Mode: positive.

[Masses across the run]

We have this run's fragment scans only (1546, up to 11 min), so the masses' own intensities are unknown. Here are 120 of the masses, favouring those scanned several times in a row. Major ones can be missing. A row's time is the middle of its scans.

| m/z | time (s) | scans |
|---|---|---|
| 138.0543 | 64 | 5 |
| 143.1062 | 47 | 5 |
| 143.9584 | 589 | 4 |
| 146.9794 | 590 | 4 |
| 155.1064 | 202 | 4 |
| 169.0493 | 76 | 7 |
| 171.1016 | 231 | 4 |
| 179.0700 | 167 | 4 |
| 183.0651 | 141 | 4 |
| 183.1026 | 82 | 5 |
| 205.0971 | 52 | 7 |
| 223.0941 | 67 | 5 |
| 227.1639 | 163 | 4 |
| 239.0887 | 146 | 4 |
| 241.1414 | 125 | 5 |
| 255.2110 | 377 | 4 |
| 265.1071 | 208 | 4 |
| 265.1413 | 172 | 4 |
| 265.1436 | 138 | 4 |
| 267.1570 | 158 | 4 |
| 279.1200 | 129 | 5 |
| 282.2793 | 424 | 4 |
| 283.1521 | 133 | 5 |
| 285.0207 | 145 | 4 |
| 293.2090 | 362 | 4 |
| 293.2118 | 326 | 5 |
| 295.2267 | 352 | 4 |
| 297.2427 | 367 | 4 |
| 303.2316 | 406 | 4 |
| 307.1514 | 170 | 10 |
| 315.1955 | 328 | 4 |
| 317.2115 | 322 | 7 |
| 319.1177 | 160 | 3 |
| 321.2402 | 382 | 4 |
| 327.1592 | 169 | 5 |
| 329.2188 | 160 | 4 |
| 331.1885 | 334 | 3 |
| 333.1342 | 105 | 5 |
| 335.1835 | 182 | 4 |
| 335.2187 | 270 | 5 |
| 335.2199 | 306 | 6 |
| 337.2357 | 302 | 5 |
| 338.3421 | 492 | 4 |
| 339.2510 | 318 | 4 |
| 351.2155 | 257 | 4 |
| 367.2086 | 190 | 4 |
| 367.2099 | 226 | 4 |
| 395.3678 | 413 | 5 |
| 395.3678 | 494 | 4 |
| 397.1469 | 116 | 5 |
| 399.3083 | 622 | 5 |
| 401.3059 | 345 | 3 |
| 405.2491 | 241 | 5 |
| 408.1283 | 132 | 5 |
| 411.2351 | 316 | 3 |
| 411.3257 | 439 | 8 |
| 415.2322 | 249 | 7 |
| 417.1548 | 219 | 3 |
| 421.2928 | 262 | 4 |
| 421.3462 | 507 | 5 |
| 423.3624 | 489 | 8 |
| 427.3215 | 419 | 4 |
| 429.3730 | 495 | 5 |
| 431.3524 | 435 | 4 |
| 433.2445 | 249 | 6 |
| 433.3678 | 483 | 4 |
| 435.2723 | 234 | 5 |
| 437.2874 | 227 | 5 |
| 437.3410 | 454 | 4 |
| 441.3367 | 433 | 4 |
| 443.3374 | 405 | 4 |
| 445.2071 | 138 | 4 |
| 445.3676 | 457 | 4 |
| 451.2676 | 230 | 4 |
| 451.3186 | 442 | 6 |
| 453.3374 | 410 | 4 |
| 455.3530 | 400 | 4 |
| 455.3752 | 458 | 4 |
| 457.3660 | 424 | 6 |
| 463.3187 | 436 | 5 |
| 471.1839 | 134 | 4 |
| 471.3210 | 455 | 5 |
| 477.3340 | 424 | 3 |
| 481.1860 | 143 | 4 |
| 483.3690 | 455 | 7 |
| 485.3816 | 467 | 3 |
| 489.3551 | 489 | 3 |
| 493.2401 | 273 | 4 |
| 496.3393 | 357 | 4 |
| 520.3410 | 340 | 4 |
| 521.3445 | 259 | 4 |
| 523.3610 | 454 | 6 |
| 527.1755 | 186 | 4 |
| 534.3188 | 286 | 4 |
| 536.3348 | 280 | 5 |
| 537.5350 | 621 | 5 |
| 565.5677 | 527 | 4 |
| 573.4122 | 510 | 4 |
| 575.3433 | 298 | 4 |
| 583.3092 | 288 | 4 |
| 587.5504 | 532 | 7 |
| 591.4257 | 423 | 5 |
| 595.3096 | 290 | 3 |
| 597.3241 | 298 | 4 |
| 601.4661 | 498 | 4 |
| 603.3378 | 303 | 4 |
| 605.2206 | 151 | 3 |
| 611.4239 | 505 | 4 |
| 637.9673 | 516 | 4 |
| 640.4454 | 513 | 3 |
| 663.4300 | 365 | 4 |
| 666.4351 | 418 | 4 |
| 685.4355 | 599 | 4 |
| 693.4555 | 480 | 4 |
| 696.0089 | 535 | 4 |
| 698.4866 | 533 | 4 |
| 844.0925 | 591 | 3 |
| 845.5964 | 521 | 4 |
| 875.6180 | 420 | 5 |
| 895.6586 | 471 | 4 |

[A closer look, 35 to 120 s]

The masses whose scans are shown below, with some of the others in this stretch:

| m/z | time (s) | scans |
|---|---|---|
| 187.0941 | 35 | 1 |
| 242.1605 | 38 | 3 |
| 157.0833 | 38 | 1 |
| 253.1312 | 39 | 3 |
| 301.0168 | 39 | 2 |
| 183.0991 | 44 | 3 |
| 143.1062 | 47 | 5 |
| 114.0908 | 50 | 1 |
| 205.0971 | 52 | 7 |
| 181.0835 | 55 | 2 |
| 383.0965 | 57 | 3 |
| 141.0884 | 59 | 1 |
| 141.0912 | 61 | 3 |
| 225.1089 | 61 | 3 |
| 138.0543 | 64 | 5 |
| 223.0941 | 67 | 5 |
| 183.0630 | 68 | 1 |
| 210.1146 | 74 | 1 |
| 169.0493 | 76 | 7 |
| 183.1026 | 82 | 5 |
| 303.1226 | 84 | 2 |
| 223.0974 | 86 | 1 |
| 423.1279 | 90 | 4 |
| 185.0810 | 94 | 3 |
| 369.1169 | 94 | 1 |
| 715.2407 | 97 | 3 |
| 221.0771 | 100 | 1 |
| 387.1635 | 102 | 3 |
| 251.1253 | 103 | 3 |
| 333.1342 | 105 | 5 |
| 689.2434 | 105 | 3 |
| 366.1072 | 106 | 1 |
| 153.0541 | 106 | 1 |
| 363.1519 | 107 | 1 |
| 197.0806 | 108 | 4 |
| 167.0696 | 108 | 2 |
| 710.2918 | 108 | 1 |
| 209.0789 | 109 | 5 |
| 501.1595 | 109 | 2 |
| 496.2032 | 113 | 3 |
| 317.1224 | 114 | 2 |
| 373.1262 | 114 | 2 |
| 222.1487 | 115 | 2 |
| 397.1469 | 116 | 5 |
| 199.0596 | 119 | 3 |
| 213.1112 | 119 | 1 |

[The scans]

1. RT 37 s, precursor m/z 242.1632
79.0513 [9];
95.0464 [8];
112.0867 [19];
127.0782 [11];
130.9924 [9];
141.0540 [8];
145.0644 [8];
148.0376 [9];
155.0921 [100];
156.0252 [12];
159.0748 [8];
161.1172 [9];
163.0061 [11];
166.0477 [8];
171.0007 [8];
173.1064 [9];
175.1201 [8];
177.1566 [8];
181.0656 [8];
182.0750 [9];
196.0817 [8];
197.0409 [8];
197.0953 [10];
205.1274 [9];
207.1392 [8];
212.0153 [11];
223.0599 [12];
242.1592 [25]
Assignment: By mass alone: 173.1064 C11H13N2+, 112.0867 C5H10N3+.

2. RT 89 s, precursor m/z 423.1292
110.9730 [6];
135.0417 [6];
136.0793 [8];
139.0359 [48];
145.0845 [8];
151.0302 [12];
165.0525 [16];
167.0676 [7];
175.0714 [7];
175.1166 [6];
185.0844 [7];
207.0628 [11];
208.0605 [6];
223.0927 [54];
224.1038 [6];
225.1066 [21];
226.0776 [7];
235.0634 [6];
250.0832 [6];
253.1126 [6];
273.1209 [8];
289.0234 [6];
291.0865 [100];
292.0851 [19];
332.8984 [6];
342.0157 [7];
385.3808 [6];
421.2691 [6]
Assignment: [M+H]+ of C20H22O10; a weak lead is Oc1ccc(C2Oc3cc(OC4OCC(O)C(O)C4O)cc(O)c3CC2O)cc1O or something close to it. Some main peaks are unassigned, so the spectrum may be mixed.

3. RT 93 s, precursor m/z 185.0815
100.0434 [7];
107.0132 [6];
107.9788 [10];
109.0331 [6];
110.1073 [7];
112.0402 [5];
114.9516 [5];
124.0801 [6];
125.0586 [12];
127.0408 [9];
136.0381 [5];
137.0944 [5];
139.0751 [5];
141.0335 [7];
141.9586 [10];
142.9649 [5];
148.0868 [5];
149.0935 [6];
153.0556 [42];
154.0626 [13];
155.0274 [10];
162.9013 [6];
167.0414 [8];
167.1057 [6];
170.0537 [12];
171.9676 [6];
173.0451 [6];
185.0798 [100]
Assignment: The ion is C9H13O4+. A better scan would help confirm this.

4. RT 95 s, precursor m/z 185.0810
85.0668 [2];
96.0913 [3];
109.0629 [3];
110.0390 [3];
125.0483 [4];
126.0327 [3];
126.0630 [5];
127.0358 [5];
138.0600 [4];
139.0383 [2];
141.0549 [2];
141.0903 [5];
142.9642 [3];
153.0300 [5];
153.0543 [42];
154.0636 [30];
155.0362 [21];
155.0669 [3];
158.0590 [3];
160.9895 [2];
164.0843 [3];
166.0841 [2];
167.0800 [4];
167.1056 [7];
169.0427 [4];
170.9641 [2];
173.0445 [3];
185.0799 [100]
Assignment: Ion C9H13O4+, likely [M+H]+ of C9H12O4; structure open.

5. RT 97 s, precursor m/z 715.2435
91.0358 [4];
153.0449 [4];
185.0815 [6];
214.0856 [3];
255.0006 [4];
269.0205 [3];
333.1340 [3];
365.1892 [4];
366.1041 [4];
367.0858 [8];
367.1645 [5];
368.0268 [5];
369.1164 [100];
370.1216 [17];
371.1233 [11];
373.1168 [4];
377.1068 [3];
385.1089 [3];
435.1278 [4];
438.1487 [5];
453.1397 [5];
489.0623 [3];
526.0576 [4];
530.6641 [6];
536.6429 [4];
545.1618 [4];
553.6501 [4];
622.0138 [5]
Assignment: Best ion formula, uncertain: C32H43O18+. A better scan would help confirm this. Confidence 0.74.
Peaks: 185.0815 C9H13O4+; 367.0858 C13H19O12+; 369.1164 C17H21O9+; 453.1397 C21H25O11+

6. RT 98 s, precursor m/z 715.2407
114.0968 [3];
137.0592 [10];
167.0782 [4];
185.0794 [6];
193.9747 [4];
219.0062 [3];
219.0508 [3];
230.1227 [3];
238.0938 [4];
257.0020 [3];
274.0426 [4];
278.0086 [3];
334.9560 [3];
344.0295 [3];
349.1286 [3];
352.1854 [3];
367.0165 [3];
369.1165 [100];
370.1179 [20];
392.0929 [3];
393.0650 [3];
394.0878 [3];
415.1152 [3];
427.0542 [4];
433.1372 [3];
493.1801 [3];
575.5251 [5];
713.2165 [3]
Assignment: Best ion formula, uncertain: C32H43O18+. A better scan would help confirm this. Confidence 0.64.
Peaks: 137.0592 C8H9O2+; 369.1165 C17H21O9+

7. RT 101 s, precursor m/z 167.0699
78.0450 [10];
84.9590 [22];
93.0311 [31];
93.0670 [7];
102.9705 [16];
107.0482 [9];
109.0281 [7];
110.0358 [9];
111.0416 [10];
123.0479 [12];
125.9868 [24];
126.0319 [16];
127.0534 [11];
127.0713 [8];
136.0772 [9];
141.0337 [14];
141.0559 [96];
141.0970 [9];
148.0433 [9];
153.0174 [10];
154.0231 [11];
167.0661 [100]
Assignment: By mass alone: 109.0281 C6H5O2+.

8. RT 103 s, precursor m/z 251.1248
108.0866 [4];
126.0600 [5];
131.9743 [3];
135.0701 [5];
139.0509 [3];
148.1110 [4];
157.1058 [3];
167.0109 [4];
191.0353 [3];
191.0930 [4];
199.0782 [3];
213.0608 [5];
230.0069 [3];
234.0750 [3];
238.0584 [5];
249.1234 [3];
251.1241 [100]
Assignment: Best ion formula, uncertain: C12H20NaO4+. A better scan would help confirm this.

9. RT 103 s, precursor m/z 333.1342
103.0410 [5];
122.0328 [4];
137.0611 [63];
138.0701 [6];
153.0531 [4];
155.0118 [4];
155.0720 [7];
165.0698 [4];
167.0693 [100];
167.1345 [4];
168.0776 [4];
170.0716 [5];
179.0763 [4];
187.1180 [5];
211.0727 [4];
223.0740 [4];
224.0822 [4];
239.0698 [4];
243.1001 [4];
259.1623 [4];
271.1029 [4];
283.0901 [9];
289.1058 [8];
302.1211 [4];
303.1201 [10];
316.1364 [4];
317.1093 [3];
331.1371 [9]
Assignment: Best ion formula, uncertain: C18H21O6+. Confidence 0.60.
Peaks: 165.0698 C13H9+; 167.0693 C9H11O3+; 239.0698 C15H11O3+; 289.1058 C16H17O5+ (C2H4O lost)

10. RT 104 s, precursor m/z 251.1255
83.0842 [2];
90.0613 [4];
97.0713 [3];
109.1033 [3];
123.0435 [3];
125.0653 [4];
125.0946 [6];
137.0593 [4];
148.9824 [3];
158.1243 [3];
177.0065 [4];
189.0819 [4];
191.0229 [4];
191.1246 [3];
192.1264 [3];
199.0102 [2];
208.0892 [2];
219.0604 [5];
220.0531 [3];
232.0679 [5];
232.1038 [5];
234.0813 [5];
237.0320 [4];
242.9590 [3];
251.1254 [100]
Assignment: Best ion formula, uncertain: C12H20NaO4+. A better scan would help confirm this.

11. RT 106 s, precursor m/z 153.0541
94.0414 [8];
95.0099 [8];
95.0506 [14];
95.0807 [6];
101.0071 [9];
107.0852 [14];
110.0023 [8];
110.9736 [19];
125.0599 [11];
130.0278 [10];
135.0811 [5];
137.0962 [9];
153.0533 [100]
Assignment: Best ion formula, uncertain: C8H9O3+. A better scan would help confirm this.

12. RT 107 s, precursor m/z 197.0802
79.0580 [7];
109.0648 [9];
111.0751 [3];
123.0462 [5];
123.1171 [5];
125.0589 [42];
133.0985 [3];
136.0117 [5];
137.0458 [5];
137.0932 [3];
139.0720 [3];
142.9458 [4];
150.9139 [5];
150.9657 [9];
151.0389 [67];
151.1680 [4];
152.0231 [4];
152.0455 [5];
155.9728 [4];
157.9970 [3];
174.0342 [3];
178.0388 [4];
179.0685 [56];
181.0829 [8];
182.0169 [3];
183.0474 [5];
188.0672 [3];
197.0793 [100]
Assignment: Ion C10H13O4+, likely [M+H]+ of C10H12O4; structure open. Confidence 0.93. Class: Organooxygen compounds. A better scan would help confirm this.
Possible structures for C10H12O4 [M+H]+ (probability): beta-Hydroxypropiovanillone, COc1cc(C(=O)CCO)ccc1O: 11%; none of these: 89%
Peaks: 109.0648 C7H9O+ (C3H4O3 lost); 125.0589 C7H9O2+ (C3H4O2 lost); 151.0389 C8H7O3+ (C2H6O lost); 197.0793 C10H13O4+ precursor

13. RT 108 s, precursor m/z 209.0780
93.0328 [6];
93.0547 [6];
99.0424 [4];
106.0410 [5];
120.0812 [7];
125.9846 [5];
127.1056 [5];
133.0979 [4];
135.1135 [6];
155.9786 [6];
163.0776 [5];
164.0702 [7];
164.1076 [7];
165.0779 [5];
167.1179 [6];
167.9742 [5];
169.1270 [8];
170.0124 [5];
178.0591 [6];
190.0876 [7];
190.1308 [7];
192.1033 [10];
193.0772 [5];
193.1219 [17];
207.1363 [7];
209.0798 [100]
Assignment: By mass alone: 93.0547 C3H9O3+.

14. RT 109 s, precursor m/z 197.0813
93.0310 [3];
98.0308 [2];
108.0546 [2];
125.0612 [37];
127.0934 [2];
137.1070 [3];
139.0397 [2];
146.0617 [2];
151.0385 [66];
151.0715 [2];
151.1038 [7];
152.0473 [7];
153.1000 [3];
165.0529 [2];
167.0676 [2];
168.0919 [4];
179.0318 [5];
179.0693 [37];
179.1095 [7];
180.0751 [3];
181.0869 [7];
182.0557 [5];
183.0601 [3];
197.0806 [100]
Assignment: Ion C10H13O4+, likely [M+H]+ of C10H12O4; structure open. A better scan would help confirm this. Confidence 0.89.
Possible structures for C10H12O4 [M+H]+ (probability): beta-Hydroxypropiovanillone, COc1cc(C(=O)CCO)ccc1O: 28%; Ethyl vanillate, CCOC(=O)c1ccc(O)c(OC)c1: 4%; 2,4'-dihydroxy-3'-methoxypropiophenone, COc1cc(C(=O)C(C)O)ccc1O: 3%; none of these: 65%
Peaks: 151.0385 C8H7O3+ (C2H6O lost); 152.0473 C8H8O3+•; 179.0693 C10H11O3+ (H2O lost); 197.0806 C10H13O4+ precursor

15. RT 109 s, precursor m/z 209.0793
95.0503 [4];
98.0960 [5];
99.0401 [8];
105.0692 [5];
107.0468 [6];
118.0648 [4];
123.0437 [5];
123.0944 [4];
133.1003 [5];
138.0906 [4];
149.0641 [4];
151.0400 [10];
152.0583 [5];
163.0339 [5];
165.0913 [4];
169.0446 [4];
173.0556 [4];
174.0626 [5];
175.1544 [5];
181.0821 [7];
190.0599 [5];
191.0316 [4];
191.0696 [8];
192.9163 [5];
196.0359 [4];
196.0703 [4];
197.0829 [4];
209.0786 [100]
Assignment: Best ion formula, uncertain: C9H14NaO4+. A better scan would help confirm this.

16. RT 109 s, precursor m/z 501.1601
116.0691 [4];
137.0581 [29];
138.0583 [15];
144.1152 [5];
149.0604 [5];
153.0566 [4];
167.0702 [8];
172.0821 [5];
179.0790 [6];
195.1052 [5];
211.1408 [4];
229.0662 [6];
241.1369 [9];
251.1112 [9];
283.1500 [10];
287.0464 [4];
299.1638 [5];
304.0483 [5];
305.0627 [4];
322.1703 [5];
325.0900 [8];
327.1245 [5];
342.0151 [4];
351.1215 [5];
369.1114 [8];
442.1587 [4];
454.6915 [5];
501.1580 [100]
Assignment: Best ion formula, uncertain: C20H30NaO13+. A better scan would help confirm this.

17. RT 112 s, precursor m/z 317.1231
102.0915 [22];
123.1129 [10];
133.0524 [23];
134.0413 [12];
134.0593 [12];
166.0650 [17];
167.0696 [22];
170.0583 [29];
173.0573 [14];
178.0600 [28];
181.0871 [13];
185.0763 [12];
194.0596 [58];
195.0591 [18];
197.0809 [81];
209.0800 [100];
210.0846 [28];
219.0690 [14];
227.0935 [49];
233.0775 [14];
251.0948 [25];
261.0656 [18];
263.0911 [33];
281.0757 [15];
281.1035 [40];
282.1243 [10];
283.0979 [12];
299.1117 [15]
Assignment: Best ion formula, uncertain: C14H21O8+. A better scan would help confirm this.

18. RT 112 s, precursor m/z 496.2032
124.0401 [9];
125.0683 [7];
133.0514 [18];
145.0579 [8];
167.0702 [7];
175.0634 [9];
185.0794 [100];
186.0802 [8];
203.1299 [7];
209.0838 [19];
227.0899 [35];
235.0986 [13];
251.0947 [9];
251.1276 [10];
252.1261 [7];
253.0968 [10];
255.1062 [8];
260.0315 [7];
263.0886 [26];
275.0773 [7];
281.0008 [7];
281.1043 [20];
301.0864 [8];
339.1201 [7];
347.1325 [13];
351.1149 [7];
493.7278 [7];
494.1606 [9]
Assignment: The ion is C20H34NO13+.

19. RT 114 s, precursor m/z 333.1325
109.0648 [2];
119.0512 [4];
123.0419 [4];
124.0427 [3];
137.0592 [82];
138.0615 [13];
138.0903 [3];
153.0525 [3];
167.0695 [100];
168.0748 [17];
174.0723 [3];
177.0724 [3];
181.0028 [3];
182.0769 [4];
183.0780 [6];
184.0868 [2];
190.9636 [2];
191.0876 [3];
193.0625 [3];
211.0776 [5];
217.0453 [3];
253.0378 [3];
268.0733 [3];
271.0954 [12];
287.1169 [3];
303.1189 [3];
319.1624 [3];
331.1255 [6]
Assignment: The ion is C18H21O6+. A better scan would help confirm this. Confidence 0.91.
Peaks: 137.0592 C8H9O2+; 167.0695 C9H11O3+; 271.0954 C16H15O4+ (C2H6O2 lost)

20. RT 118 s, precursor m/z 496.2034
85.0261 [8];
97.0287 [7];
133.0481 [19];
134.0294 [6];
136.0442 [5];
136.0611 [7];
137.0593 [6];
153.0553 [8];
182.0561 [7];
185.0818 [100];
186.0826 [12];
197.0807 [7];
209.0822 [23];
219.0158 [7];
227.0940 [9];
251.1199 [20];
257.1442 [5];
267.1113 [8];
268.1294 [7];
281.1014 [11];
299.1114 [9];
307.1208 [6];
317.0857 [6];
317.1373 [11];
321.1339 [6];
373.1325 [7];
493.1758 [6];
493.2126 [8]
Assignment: The ion is C20H34NO13+.

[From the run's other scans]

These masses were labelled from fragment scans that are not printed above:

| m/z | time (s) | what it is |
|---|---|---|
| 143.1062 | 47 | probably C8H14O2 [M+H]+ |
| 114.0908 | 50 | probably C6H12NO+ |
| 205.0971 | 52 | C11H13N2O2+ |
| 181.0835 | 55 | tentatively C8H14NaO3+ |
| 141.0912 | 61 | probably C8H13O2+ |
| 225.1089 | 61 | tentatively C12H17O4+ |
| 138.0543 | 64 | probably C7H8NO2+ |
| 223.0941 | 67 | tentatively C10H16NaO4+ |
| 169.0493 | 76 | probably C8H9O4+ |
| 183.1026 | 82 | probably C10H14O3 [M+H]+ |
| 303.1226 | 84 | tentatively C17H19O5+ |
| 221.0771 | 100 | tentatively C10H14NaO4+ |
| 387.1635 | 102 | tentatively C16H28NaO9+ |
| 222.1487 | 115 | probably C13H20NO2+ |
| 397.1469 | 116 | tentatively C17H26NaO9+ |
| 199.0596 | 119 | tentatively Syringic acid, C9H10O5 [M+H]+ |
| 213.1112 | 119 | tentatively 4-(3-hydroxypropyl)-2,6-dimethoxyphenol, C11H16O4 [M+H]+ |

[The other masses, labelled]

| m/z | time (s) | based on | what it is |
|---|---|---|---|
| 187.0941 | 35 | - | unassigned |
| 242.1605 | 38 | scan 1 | unassigned |
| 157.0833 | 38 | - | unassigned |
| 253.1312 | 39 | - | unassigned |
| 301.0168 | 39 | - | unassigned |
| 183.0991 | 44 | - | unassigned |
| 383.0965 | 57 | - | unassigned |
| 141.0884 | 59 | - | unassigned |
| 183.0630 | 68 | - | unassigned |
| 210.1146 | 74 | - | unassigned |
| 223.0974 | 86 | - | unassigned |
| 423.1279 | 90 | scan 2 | tentatively Oc1ccc(C2Oc3cc(OC4OCC(O)C(O)C4O)cc(O)c3CC2O)cc1O or an isomer, C20H22O10 [M+H]+ (the spectrum may be mixed) |
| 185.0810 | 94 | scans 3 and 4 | probably C9H12O4 [M+H]+ |
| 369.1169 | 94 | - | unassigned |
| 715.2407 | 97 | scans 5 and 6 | tentatively C32H43O18+ |
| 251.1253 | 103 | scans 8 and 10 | tentatively C12H20NaO4+ |
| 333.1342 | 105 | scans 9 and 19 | tentatively C18H21O6+ |
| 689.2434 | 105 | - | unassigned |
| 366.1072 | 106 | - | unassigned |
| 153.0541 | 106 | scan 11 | tentatively C8H9O3+ |
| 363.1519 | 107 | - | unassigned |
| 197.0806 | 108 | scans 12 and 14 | probably C10H12O4 [M+H]+ |
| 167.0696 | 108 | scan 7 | unassigned |
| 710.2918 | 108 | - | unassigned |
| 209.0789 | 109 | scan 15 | tentatively C9H14NaO4+ |
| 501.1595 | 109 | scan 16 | tentatively C20H30NaO13+ |
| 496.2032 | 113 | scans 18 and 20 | probably C20H34NO13+ |
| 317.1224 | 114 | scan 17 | tentatively C14H21O8+ |
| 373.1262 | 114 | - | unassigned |